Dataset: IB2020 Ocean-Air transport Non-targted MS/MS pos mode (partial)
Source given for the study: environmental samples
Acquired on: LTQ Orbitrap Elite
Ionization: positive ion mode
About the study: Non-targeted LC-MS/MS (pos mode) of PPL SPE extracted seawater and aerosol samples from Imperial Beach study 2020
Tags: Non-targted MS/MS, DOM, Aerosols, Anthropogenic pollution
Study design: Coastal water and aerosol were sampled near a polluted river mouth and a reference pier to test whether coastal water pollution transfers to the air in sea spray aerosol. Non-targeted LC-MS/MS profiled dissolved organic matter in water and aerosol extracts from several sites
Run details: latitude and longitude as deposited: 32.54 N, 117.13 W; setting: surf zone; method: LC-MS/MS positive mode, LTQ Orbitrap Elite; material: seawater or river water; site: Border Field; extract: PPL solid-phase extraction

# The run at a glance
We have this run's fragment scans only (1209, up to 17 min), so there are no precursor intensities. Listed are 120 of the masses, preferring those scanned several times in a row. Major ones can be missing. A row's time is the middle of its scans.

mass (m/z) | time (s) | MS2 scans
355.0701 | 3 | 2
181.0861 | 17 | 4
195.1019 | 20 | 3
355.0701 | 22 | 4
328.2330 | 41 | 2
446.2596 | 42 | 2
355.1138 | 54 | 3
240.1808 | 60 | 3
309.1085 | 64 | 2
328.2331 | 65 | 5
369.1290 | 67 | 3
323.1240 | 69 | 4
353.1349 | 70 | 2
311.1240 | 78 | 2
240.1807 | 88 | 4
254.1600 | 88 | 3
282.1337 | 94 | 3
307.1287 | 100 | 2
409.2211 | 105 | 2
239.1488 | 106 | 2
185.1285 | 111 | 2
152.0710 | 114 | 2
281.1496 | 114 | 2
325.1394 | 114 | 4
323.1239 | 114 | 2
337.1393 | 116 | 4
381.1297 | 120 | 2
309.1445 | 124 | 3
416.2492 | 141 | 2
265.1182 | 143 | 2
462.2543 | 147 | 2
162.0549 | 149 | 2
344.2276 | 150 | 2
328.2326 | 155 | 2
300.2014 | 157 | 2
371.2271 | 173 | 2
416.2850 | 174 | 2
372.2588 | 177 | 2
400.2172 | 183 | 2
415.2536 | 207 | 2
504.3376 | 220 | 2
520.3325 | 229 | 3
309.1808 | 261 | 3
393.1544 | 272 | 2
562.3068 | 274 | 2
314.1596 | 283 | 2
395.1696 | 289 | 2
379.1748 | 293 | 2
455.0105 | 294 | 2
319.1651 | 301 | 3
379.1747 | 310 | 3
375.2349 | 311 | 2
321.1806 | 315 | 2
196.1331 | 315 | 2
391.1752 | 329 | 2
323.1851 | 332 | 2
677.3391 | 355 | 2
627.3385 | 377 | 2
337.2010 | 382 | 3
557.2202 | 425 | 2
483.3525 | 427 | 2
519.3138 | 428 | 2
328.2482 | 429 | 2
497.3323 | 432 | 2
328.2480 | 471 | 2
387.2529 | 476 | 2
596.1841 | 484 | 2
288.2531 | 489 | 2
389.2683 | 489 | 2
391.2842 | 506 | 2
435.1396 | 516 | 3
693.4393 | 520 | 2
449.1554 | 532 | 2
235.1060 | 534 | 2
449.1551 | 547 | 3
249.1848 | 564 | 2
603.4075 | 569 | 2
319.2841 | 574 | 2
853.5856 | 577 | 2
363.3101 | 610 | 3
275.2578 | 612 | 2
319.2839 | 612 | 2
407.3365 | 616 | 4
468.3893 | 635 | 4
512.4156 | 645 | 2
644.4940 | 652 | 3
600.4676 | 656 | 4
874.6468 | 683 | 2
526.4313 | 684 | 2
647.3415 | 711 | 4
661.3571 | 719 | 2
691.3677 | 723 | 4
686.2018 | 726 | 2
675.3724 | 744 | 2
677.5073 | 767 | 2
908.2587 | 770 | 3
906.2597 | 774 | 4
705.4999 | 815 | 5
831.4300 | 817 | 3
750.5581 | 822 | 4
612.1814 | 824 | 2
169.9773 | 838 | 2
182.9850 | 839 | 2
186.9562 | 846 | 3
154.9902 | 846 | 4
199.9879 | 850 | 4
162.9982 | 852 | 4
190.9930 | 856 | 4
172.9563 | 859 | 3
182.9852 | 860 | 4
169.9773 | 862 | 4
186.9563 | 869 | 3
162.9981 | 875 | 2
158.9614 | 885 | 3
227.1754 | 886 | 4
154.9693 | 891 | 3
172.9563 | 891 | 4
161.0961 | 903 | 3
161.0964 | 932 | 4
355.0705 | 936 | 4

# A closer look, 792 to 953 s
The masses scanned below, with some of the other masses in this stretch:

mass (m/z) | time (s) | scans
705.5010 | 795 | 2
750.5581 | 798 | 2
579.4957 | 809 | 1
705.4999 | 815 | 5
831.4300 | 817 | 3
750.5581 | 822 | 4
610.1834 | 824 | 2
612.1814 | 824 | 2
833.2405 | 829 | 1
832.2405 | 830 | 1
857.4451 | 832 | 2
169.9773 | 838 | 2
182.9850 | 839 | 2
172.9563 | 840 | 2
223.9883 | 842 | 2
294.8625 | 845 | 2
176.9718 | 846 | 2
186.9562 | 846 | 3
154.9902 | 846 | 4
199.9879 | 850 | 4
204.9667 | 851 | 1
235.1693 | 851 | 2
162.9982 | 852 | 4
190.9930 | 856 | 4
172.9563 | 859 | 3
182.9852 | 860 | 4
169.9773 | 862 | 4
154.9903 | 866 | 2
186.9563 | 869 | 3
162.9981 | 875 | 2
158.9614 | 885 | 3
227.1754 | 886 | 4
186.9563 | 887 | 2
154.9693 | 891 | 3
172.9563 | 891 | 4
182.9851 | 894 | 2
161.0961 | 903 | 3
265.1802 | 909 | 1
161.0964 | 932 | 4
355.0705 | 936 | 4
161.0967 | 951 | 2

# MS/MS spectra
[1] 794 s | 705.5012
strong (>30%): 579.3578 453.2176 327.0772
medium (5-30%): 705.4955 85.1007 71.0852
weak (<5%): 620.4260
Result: Tentative composition C45H70O4P+. (p = 0.67). Class: Organic phosphoric acids and derivatives.
Peak assignments: 705.4955 = C45H70O4P+ (precursor) | 579.3578 = C36H52O4P+ | 453.2176 = C27H34O4P+ | 327.0772 = C18H16O4P+ | 85.1007 = C6H13+ | 71.0852 = C5H11+
Candidates for C45H69O4P [M+H]+, with the chance of each: tris(2-nonylphenyl) phosphate, CCCCCCCCCc1ccccc1OP(=O)(Oc1ccccc1CCCCCCCCC)Oc1ccccc1CCCCCCCCC: 0.09 | tris[2-(7-methyloctyl)phenyl] phosphate, CC(C)CCCCCCc1ccccc1OP(=O)(Oc1ccccc1CCCCCCC(C)C)Oc1ccccc1CCCCCCC(C)C: 0.07 | tris(4-nonylphenyl) phosphate, CCCCCCCCCc1ccc(OP(=O)(Oc2ccc(CCCCCCCCC)cc2)Oc2ccc(CCCCCCCCC)cc2)cc1: 0.07 | CCCCCCC(C)(C)c1ccc(OP(=O)(Oc2ccc(C(C)(C)CCCCCC)cc2)Oc2ccc(C(C)(C)CCCCCC)cc2)cc1 (in silico): 0.04 | other: 0.73

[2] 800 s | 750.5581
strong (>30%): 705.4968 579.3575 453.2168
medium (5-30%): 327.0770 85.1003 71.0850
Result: Mass differences fit C2H7N to 705.4968. Fragments with one fitting formula: 71.0850 C5H11+. Ranked ion formulas (unconfirmed): C47H77NO4P+, score 0.26. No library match.

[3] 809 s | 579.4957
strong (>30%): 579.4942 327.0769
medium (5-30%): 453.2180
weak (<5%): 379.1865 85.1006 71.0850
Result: Fragments with one fitting formula: 85.1006 C6H13+, 71.0850 C5H11+. No formula scored well. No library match.

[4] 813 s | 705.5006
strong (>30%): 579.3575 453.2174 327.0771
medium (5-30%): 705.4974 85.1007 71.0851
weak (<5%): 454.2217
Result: Tentative composition C45H70O4P+. (p = 0.67). Class: Organic phosphoric acids and derivatives.
Peak assignments: 705.4974 = C45H70O4P+ (precursor) | 579.3575 = C36H52O4P+ | 453.2174 = C27H34O4P+ | 327.0771 = C18H16O4P+ | 85.1007 = C6H13+ | 71.0851 = C5H11+
Candidates for C45H69O4P [M+H]+, with the chance of each: tris(2-nonylphenyl) phosphate, CCCCCCCCCc1ccccc1OP(=O)(Oc1ccccc1CCCCCCCCC)Oc1ccccc1CCCCCCCCC: 0.09 | tris[2-(7-methyloctyl)phenyl] phosphate, CC(C)CCCCCCc1ccccc1OP(=O)(Oc1ccccc1CCCCCCC(C)C)Oc1ccccc1CCCCCCC(C)C: 0.07 | tris(4-nonylphenyl) phosphate, CCCCCCCCCc1ccc(OP(=O)(Oc2ccc(CCCCCCCCC)cc2)Oc2ccc(CCCCCCCCC)cc2)cc1: 0.07 | CCCCCCC(C)(C)c1ccc(OP(=O)(Oc2ccc(C(C)(C)CCCCCC)cc2)Oc2ccc(C(C)(C)CCCCCC)cc2)cc1 (in silico): 0.04 | other: 0.73

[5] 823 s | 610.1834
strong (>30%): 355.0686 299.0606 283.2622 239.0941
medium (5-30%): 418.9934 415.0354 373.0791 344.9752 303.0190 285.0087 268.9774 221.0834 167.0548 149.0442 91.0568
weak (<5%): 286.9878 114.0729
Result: Reads as siloxane background ion. (p = 0.95)

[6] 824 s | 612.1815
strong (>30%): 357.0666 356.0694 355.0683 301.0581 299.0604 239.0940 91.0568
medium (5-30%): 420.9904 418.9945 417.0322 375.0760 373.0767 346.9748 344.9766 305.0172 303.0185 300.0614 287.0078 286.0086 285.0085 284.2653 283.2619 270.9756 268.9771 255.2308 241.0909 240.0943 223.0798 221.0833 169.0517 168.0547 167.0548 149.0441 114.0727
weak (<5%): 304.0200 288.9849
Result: Fragments with one fitting formula: 168.0547 C10H6N3+, 149.0441 C5H9O5+. No formula scored well. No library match.

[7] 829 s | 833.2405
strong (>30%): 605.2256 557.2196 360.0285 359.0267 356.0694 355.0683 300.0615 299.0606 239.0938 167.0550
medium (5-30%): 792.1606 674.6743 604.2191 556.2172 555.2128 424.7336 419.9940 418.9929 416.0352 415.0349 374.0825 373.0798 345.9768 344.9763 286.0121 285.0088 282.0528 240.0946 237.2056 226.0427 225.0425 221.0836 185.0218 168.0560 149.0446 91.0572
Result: Reads as siloxane background ion. (p = 0.95)

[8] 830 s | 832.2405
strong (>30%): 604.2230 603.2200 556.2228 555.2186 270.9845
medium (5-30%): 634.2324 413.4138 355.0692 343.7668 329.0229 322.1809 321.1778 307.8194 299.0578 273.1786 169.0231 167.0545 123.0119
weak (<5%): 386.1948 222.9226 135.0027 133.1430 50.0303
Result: Reads as siloxane background ion. This scan alone may not settle the call. (p = 0.93)

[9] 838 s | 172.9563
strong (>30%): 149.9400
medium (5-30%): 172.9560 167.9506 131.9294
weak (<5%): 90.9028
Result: Reads as inorganic or metal-containing ion. (p = 0.80)

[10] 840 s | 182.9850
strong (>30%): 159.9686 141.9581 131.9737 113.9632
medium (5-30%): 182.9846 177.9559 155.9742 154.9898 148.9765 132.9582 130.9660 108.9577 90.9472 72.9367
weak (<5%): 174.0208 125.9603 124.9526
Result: Reads as inorganic or metal-containing ion. (p = 0.80)

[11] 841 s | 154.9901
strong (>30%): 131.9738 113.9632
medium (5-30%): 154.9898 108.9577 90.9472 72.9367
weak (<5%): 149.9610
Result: Reads as inorganic or metal-containing ion. (p = 0.80)

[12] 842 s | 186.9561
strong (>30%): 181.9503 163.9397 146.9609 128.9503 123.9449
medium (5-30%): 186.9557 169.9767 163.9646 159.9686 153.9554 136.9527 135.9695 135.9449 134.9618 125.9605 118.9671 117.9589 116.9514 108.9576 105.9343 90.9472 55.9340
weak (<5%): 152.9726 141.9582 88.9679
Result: Reads as inorganic or metal-containing ion. (p = 0.80)

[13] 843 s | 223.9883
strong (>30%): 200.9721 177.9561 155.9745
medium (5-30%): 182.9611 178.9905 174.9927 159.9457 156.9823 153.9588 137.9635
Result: Reads as inorganic or metal-containing ion. (p = 0.80)

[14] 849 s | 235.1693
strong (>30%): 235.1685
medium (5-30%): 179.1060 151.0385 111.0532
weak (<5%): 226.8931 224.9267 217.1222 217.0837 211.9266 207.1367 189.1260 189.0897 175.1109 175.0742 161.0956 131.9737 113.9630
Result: Tentative composition C15H23O2+. The call may need more than this one scan.

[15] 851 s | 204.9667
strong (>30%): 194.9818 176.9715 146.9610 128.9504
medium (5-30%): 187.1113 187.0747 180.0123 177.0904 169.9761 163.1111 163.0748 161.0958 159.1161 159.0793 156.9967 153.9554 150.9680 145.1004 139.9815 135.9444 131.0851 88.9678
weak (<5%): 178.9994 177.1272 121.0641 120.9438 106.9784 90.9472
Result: Reads as inorganic or metal-containing ion. (p = 0.80)

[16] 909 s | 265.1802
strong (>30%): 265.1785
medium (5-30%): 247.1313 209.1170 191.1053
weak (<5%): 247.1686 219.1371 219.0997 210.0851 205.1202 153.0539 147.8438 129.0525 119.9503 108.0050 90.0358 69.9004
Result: Tentative composition C16H25O3+. (p = 0.51).
Peak assignments: 265.1785 = C16H25O3+ (precursor) | 247.1686 = C16H23O2+ (H2O lost) | 219.1371 = C14H19O2+ (C2H6O lost) | 209.1170 = C12H17O3+ (C4H8 lost) | 191.1053 = C12H15O2+ (C4H10O lost) | 153.0539 = C8H9O3+

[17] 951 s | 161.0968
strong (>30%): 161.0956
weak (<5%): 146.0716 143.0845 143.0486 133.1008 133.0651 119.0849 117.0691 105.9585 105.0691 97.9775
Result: Mass differences fit CO to 133.1008, C2H4 to 133.0651, C2H2O to 119.0849. Fragments with one fitting formula: 143.0845 C11H11+, 133.1008 C10H13+, 119.0849 C9H11+, 117.0691 C9H9+, 105.0691 C8H9+. No formula scored well. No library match.

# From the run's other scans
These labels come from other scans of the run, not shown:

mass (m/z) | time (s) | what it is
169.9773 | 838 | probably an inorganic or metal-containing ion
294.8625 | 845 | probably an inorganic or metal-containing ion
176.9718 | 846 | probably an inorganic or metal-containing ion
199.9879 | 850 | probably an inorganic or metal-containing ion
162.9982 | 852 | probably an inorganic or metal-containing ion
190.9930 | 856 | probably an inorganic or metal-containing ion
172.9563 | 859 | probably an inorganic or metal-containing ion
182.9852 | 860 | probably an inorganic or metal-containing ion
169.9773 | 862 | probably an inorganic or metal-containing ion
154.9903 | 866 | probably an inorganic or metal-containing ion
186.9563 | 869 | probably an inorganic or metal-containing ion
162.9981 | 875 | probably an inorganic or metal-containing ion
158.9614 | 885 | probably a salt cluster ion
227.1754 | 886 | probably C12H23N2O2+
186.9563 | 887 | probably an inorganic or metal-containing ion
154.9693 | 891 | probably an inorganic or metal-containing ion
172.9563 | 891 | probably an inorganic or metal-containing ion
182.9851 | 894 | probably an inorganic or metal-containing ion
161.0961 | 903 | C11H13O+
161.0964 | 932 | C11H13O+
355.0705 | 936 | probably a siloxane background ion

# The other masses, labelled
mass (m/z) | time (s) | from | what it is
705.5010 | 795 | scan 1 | tentatively C45H70O4P+
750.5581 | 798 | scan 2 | unlabelled
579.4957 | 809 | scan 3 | unlabelled
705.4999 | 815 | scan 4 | tentatively C45H70O4P+
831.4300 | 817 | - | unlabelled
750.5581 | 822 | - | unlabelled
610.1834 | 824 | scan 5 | probably a siloxane background ion
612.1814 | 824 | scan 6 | unlabelled
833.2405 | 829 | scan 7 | probably a siloxane background ion
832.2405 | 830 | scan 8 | probably a siloxane background ion
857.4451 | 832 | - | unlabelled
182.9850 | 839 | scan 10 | probably an inorganic or metal-containing ion
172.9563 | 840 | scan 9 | probably an inorganic or metal-containing ion
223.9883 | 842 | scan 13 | probably an inorganic or metal-containing ion
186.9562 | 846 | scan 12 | probably an inorganic or metal-containing ion
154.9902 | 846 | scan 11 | probably an inorganic or metal-containing ion
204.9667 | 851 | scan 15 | probably an inorganic or metal-containing ion
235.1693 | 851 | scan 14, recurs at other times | tentatively C15H23O2+ (perhaps background, or a peak's tail)
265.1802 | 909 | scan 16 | tentatively C16H25O3+
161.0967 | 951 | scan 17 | unlabelled